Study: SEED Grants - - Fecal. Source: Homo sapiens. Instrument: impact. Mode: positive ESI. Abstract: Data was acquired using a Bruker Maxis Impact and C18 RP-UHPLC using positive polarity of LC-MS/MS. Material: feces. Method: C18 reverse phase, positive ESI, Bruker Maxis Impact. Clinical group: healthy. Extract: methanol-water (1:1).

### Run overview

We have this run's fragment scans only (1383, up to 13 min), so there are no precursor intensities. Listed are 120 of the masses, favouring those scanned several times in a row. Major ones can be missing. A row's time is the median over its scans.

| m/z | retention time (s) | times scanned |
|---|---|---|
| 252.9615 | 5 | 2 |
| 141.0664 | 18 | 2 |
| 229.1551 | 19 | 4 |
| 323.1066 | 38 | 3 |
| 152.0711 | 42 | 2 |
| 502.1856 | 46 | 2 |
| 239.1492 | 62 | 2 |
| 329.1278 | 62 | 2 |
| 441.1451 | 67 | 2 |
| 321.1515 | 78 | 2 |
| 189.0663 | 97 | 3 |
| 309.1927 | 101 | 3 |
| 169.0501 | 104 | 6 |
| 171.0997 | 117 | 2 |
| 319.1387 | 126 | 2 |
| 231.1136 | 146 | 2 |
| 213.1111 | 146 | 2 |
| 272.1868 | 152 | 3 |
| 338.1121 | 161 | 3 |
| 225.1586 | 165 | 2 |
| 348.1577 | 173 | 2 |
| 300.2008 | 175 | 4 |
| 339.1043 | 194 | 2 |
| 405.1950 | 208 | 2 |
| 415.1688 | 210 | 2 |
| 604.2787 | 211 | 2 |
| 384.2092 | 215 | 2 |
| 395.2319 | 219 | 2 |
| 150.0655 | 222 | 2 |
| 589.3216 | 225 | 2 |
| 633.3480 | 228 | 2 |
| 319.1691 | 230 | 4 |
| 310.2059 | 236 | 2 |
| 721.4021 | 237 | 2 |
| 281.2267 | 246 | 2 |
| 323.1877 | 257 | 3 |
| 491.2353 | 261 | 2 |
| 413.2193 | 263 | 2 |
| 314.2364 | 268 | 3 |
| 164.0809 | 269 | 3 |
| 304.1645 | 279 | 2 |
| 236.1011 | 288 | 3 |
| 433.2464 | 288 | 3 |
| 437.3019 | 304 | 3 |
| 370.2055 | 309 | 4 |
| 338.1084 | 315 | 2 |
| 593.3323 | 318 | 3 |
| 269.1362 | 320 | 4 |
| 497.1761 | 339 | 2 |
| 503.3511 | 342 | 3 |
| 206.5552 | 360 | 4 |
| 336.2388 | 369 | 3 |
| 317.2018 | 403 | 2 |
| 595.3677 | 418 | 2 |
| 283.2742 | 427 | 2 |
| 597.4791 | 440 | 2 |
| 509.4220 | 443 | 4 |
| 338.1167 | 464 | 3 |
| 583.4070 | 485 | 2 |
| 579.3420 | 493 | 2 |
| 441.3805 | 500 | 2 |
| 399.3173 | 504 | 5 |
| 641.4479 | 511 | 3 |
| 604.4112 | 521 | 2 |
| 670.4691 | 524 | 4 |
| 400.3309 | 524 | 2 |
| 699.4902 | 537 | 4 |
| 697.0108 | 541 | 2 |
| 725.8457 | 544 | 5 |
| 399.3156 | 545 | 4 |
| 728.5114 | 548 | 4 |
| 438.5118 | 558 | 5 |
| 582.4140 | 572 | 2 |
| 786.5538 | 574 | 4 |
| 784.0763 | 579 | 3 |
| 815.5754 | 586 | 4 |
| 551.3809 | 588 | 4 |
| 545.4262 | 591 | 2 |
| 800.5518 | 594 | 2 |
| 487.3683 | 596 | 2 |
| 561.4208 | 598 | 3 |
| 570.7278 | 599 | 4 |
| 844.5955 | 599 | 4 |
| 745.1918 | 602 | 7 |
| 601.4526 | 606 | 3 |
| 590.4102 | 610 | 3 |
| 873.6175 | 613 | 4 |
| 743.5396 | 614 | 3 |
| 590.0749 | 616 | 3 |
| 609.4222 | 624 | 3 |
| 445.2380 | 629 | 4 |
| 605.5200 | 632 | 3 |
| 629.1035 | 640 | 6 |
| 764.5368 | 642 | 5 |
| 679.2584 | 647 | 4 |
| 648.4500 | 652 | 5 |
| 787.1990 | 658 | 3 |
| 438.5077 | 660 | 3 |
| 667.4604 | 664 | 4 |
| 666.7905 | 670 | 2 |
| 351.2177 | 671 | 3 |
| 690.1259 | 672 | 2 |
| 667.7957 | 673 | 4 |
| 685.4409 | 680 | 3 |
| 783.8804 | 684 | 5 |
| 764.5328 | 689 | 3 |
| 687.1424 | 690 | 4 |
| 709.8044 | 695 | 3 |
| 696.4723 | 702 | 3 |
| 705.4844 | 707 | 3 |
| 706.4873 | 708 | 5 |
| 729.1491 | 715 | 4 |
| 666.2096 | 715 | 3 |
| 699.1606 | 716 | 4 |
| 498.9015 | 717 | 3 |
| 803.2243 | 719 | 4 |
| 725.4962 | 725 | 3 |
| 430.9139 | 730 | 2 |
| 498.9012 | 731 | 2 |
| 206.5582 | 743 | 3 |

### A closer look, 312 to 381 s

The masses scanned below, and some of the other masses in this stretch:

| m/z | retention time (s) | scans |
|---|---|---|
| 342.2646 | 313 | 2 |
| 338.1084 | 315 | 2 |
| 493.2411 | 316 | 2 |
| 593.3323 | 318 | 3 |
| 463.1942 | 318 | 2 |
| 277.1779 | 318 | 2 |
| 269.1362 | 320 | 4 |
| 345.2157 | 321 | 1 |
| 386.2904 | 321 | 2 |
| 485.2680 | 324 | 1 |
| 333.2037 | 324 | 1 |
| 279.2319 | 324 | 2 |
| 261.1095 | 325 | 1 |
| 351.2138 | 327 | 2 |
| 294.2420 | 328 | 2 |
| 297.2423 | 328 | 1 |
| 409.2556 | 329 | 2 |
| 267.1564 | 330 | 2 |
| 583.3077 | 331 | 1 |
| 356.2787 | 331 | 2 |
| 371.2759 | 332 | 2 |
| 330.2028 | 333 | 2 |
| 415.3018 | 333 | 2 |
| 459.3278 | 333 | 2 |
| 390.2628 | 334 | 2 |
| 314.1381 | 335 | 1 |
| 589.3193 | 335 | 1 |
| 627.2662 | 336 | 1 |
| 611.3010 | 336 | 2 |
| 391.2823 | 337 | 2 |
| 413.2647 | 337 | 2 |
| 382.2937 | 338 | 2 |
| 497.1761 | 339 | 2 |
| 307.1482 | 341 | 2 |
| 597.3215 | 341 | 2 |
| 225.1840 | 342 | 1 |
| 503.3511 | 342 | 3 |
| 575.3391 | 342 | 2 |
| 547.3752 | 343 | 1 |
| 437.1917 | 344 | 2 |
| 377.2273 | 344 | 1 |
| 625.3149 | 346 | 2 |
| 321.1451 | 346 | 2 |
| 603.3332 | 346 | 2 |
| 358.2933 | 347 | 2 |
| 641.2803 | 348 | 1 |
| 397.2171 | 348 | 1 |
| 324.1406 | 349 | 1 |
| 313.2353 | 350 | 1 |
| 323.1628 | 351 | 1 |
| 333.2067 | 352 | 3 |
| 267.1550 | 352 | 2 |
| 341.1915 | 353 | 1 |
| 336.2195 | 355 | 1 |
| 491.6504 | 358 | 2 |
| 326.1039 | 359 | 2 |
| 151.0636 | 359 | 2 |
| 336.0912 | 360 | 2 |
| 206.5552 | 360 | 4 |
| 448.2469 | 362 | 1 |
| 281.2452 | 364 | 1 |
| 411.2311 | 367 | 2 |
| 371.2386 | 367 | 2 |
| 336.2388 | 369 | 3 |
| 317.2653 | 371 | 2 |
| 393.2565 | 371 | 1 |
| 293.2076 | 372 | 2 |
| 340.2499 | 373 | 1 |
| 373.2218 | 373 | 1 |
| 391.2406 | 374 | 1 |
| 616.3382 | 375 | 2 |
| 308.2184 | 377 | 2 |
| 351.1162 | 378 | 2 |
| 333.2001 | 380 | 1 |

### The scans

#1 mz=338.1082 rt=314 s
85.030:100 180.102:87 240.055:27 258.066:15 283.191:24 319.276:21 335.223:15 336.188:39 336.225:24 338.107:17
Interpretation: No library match. Formula: undetermined. By mass alone: 85.030 C4H5O2+.

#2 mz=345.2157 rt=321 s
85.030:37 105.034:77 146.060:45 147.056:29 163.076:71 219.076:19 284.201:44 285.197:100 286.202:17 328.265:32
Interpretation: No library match. Formula candidates: C20H29N2O3+ 0.11. Precursor loses C2H4O2 to 285.197. By mass alone: 85.030 C4H5O2+.

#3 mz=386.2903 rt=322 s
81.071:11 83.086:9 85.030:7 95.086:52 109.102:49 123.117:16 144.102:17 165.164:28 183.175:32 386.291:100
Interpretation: Likely formula C21H39NO5 ([M+H]+, ion C21H40NO5+). Confidence 0.85.
Peak assignments: m/z 81.071 C6H9+ | m/z 83.086 C6H11+ | m/z 85.030 C4H5O2+ | m/z 95.086 C7H11+ | m/z 109.102 C8H13+ | m/z 123.117 C9H15+ | m/z 144.102 C7H14NO2+ | m/z 165.164 C12H21+ | m/z 183.175 C12H23O+ | m/z 386.291 precursor

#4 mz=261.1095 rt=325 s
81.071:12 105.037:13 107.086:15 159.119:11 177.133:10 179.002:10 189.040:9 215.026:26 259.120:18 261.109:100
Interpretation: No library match. Formula: undetermined. By mass alone: 107.086 C8H11+, 81.071 C6H9+.

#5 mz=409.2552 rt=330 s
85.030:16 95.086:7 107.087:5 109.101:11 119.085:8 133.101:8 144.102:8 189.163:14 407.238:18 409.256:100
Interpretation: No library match. Formula candidates: C18H37N2O8+ 0.10. By mass alone: 107.087 C8H11+, 85.030 C4H5O2+.

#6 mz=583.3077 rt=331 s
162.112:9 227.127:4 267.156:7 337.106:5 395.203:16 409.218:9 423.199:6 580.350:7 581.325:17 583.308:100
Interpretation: Best ion formula, uncertain: C28H48NaO11+. This ion alone may not settle the call. Confidence 0.89.
Peak assignments: m/z 267.156 C13H24NaO4+ | m/z 423.199 C20H32NaO8+ (loss of C8H16O3) | m/z 583.308 precursor

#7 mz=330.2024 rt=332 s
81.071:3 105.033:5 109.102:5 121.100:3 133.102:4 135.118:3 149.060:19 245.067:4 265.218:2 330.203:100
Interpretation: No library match. Formula: undetermined. By mass alone: 135.118 C10H15+, 81.071 C6H9+.

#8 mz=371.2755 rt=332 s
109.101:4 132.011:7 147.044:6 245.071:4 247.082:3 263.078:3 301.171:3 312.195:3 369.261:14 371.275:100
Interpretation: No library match. Formula: undetermined.

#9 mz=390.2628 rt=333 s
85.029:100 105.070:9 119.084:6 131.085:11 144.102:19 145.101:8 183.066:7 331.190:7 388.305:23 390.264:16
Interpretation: A weak lead: CAR 16:5, C23H35NO4, [M+H]+. Confidence 0.58.
Peak assignments: m/z 85.029 C4H5O2+ | m/z 105.070 C8H9+ | m/z 119.084 C9H11+ | m/z 131.085 C10H11+ | m/z 144.102 C7H14NO2+ | m/z 145.101 C11H13+ | m/z 183.066 C9H11O4+ | m/z 331.190 C20H27O4+ (loss of C3H9N) | m/z 390.264 precursor

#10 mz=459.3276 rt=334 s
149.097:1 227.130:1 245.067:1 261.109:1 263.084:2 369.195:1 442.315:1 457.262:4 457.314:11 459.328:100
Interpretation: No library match. Formula: undetermined.

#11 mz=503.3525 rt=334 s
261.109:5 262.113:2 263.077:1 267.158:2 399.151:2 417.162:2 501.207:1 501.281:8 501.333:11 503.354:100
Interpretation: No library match. Formula: undetermined.

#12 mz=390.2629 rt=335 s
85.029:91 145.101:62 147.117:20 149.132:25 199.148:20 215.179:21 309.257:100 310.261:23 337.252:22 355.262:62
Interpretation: Composition C23H36NO4+; not identified further. A better scan would help confirm this. Confidence 0.98.
Peak assignments: m/z 85.029 C4H5O2+ | m/z 145.101 C11H13+ | m/z 147.117 C11H15+ | m/z 149.132 C11H17+ | m/z 199.148 C15H19+ (loss of C8H17NO4) | m/z 215.179 C16H23+ (loss of C7H13NO4)

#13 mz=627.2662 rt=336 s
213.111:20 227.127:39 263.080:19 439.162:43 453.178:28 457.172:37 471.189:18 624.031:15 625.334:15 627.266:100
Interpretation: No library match. Formula candidates: C30H43O14+ 0.18.

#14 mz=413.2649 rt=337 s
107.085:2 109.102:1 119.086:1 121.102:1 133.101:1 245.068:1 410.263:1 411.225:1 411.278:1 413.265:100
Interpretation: Likely formula C24H38O4 ([M+Na]+, ion C24H38NaO4+). A better scan would help confirm this. Confidence 0.71.
Chance of each structure for C24H38O4 [M+Na]+: 12-Ketolithocholic acid, CC(CCC(=O)O)C1CCC2C3CCC4CC(O)CCC4(C)C3CC(=O)C12C: 18% | Apocholic acid, CC(CCC(=O)O)C1CCC2=C3CCC4CC(O)CCC4(C)C3CC(O)C21C: 12% | 3beta,6beta-Dihydroxychol-4-en-24-oic Acid, CC(CCC(=O)O)C1CCC2C3CC(O)C4=CC(O)CCC4(C)C3CCC12C: 9% | CC(CCC(=O)O)C1CCC2C3CC(=O)C4CC(O)CCC4(C)C3CCC12C: 4% | 3beta-Hydroxy-11-oxo-5beta-cholan-24-oic Acid, CC(CCC(=O)O)C1CCC2C3CCC4CC(O)CCC4(C)C3C(=O)CC12C: 3% | something else: 54%
Peak assignments: m/z 109.102 C8H13+ | m/z 119.086 C9H11+ | m/z 121.102 C9H13+ | m/z 413.265 precursor

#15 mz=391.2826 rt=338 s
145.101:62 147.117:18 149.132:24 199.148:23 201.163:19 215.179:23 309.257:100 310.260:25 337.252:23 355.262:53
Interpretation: Appears at about the same time as scan 14, and the two masses fit one molecule, C24H38O4, as [M+Na]+ there and [M+H]+ here. Level 2: 12-Ketolithocholic acid | C24H38O4 | [M+H]+ | CC(CCC(=O)O)C1CCC2C3CCC4CC(O)CCC4(C)C3CC(=O)C12C.
Peak assignments: m/z 145.101 C11H13+ | m/z 147.117 C11H15+ | m/z 149.132 C11H17+ | m/z 199.148 C15H19+ (loss of C9H20O4) | m/z 201.163 C15H21+ (loss of C9H18O4) | m/z 215.179 C16H23+ (loss of C8H16O4) | m/z 309.257 C23H33+ | m/z 337.252 C24H33O+ (loss of 3 H2O) | m/z 355.262 C24H35O2+ (loss of 2 H2O)

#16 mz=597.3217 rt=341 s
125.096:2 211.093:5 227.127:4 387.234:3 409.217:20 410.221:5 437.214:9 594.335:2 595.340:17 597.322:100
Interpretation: Best ion formula, uncertain: C29H50NaO11+.
Peak assignments: m/z 125.096 C8H13O+ | m/z 211.093 C9H16NaO4+ | m/z 387.234 C18H36NaO7+ | m/z 409.217 C20H34NaO7+ (loss of C9H16O4) | m/z 437.214 C21H34NaO8+ (loss of C8H16O3) | m/z 597.322 precursor

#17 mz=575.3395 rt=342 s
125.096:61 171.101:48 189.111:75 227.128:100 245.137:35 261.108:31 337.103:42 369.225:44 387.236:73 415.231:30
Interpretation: Best ion formula, uncertain: C29H51O11+.
Peak assignments: m/z 125.096 C8H13O+ | m/z 171.101 C9H15O3+ | m/z 189.111 C9H17O4+ | m/z 227.128 C12H19O4+ | m/z 245.137 C12H21O5+ | m/z 369.225 C20H33O6+ | m/z 387.236 C20H35O7+ (loss of C9H16O4) | m/z 415.231 C21H35O8+ (loss of C8H16O3)

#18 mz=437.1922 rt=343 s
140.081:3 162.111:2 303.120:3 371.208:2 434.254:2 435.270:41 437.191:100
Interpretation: Best ion formula, uncertain: C24H30NaO6+. A better scan would help confirm this.

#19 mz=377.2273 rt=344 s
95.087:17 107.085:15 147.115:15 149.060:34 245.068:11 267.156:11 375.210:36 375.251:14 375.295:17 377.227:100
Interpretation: Best ion formula, uncertain: C20H34NaO5+. This ion alone may not settle the call. Confidence 0.75.
Peak assignments: m/z 95.087 C7H11+ | m/z 149.060 C9H9O2+ | m/z 267.156 C13H24NaO4+ (loss of C7H10O) | m/z 377.227 precursor

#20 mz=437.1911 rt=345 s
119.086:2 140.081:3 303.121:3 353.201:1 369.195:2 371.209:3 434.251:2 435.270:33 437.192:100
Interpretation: Best ion formula, uncertain: C24H30NaO6+. A better scan would help confirm this.

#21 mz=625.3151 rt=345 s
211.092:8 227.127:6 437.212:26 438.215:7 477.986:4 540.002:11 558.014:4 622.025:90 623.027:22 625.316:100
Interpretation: Best ion formula, uncertain: C30H50NaO12+. This ion alone may not settle the call.

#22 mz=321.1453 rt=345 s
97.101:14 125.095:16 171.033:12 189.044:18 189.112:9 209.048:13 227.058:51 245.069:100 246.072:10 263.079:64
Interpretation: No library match. Formula candidates: C16H21N2O5+ 0.25. By mass alone: 97.101 C7H13+.

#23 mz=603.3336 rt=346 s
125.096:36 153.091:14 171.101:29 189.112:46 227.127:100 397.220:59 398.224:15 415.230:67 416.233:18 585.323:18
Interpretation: Best ion formula, uncertain: C30H51O12+.
Peak assignments: m/z 125.096 C8H13O+ | m/z 153.091 C9H13O2+ | m/z 171.101 C9H15O3+ | m/z 189.112 C9H17O4+ | m/z 227.127 C12H19O4+ | m/z 397.220 C21H33O7+ | m/z 415.230 C21H35O8+ (loss of C9H16O4) | m/z 585.323 C30H49O11+ (loss of H2O)

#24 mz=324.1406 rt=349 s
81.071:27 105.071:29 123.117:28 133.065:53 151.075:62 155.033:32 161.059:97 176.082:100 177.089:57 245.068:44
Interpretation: Likely formula C14H23NO6 ([M+Na]+, ion C14H23NNaO6+). A better scan would help confirm this. Confidence 0.75.
Peak assignments: m/z 81.071 C6H9+ | m/z 105.071 C8H9+ | m/z 123.117 C9H15+ | m/z 133.065 C9H9O+

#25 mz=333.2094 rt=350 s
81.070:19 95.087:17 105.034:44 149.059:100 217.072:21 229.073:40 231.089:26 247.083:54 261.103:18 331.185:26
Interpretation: Best ion formula, uncertain: C20H29O4+. A better scan would help confirm this.

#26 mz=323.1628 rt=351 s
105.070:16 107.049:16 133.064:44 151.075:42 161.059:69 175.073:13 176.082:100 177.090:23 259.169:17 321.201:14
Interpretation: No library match. Formula candidates: C19H24NaO3+ 0.08.

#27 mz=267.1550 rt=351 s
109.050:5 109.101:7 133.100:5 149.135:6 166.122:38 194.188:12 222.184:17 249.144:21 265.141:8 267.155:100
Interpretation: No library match. Formula: undetermined. Precursor loses H2O to 249.144. By mass alone: 149.135 C11H17+.

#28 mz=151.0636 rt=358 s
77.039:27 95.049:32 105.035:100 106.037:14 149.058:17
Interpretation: Best ion formula, uncertain: C6H7N4O+. A better scan would help confirm this. Some main peaks are unassigned, so the spectrum may be mixed.

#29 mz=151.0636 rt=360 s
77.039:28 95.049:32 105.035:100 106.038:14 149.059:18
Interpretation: Composition C6H7N4O+; not identified further. A better scan would help confirm this. Some main peaks are unassigned, so the spectrum may be mixed.

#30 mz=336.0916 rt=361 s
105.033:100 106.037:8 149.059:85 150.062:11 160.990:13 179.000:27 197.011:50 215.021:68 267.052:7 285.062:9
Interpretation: Likely calcium adduct ion: CaC11H22NO8+. Confidence 0.53.

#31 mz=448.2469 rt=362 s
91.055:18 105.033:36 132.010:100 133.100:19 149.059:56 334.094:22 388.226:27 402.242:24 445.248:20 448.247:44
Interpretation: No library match. Formula: undetermined. Precursor loses CH2O2 to 402.242, C2H4O2 to 388.226.

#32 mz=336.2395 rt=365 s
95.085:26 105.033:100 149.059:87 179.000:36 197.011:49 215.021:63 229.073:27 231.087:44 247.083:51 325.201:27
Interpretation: Likely calcium adduct ion: CaC15H38NO4+. Confidence 0.54.

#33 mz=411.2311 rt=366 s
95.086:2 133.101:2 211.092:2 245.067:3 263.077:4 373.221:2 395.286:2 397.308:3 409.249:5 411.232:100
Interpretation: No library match. Formula: undetermined. By mass alone: 95.086 C7H11+.

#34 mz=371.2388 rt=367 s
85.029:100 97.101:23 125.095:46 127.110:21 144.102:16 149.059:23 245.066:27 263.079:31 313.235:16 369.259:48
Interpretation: Best ion formula, uncertain: C20H35O6+. A better scan would help confirm this. Confidence 0.75.
Peak assignments: m/z 85.029 C4H5O2+ | m/z 97.101 C7H13+ | m/z 125.095 C8H13O+ | m/z 149.059 C9H9O2+ | m/z 313.235 C18H33O4+ (loss of C2H2O2)

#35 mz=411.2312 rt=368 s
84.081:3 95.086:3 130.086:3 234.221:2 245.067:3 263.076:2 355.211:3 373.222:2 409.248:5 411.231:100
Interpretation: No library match. Formula: undetermined. By mass alone: 95.086 C7H11+, 84.081 C5H10N+. Commonly read as 84.081 (lysine or pipecolate immonium), though other structures fit.

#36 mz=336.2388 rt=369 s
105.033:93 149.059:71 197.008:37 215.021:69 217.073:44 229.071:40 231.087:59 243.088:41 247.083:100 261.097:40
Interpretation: Likely calcium adduct ion: CaC15H38NO4+. Confidence 0.54.

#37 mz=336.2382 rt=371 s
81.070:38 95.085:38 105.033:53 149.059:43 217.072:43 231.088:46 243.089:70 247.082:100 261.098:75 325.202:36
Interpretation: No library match. Formula: undetermined.

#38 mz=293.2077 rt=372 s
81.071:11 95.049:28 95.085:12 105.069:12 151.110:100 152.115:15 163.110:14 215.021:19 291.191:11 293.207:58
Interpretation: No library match. Formula candidates: C13H29N2O5+ 0.63. If right, neutral C13H28N2O5, [M+H]+. Assuming C13H29N2O5+: assigned ions: 163.110 C11H15O+, 151.110 C10H15O+, 105.069 C8H9+, 95.085 C7H11+, 95.049 C6H7O+, 81.071 C6H9+.

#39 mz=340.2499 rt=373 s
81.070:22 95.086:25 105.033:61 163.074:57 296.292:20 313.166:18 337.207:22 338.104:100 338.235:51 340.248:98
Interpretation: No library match. Formula: undetermined.

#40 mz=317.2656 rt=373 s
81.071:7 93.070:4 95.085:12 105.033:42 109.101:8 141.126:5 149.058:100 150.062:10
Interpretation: Best ion formula, uncertain: C18H37O4+. A better scan would help confirm this.

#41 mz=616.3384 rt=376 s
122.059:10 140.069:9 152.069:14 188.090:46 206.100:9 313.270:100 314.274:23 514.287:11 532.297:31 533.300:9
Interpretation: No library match. Formula candidates: C36H46N3O6+ 0.11.

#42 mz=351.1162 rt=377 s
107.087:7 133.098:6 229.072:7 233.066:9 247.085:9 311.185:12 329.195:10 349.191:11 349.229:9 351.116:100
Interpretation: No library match. Formula: undetermined. By mass alone: 107.087 C8H11+.

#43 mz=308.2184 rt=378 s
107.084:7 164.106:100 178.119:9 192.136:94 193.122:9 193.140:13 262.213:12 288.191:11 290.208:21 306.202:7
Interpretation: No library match. Formula: undetermined. Precursor loses H2O to 290.208, CH2O2 to 262.213.

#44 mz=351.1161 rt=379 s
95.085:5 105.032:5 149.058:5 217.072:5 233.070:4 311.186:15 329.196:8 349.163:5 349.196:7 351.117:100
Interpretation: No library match. Formula: undetermined.

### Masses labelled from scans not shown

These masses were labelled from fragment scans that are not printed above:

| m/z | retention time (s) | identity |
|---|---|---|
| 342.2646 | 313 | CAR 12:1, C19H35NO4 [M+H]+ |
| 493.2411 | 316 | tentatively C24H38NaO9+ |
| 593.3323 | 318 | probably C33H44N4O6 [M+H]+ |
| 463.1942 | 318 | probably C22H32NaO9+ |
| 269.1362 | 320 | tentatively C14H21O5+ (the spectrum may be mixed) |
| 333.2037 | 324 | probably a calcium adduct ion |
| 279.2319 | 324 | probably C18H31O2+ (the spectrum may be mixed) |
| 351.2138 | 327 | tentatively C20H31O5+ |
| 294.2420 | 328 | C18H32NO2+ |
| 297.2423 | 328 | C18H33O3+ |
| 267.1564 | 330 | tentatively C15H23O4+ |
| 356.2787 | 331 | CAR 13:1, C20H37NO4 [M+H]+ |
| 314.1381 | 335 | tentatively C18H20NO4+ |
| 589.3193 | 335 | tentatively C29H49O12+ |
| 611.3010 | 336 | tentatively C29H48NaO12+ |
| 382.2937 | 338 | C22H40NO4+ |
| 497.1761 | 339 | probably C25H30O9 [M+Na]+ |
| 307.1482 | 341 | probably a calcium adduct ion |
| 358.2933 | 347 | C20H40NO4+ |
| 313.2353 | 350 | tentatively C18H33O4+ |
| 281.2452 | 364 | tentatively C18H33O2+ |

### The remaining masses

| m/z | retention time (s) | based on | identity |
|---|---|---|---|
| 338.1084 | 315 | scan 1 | unknown |
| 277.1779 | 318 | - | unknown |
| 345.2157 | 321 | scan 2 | unknown |
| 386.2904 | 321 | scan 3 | probably C21H39NO5 [M+H]+ |
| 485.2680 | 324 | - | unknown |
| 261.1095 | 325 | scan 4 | unknown |
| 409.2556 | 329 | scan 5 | unknown |
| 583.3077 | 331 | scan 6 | tentatively C28H48NaO11+ |
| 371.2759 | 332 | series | likely an ethoxylated polymer, in a series with steps of C2H4O |
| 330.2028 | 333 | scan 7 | unknown |
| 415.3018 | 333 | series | likely an ethoxylated polymer, in a series with steps of C2H4O |
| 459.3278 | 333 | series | likely an ethoxylated polymer, in a series with steps of C2H4O |
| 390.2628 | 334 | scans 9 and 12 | tentatively CAR 16:5, C23H35NO4 [M+H]+ |
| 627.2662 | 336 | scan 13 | unknown |
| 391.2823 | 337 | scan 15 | putatively 12-Ketolithocholic acid, C24H38O4 [M+H]+ |
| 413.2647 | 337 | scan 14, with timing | probably [M+Na]+ of the molecule that gives 391.2823 (putatively 12-Ketolithocholic acid) |
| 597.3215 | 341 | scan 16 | tentatively C29H50NaO11+ |
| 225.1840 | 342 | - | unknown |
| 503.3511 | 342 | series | likely an ethoxylated polymer, in a series with steps of C2H4O |
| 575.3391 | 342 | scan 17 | tentatively C29H51O11+ |
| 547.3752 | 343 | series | likely an ethoxylated polymer, in a series with steps of C2H4O |
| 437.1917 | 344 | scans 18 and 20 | tentatively C24H30NaO6+ |
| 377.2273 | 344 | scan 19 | tentatively C20H34NaO5+ |
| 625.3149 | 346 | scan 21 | tentatively C30H50NaO12+ |
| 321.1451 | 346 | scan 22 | unknown |
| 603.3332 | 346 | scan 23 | tentatively C30H51O12+ |
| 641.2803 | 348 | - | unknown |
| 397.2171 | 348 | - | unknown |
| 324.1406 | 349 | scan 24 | probably C14H23NO6 [M+Na]+ |
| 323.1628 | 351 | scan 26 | unknown |
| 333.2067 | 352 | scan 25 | tentatively C20H29O4+ |
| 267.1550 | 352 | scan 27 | unknown |
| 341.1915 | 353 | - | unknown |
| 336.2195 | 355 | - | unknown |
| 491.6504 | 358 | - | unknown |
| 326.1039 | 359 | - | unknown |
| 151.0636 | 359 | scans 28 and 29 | tentatively C6H7N4O+ (the spectrum may be mixed) |
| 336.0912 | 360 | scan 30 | probably a calcium adduct ion |
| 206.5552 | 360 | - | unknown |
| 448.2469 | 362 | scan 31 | unknown |
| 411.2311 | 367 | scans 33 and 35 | unknown |
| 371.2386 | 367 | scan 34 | tentatively C20H35O6+ |
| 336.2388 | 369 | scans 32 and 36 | probably a calcium adduct ion |
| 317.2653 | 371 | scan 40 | tentatively C18H37O4+ |
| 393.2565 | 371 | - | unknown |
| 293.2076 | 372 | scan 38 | unknown |
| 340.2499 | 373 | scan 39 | unknown |
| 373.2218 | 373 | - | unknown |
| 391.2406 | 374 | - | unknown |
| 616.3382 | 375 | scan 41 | unknown |
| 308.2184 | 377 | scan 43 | unknown |
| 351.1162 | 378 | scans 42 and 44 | unknown |
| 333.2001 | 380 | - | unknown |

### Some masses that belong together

- At 337 s, 2 masses probably come from one molecule, putatively 12-Ketolithocholic acid (C24H38O4): 391.2823 [M+H]+ and 413.2647 [M+Na]+.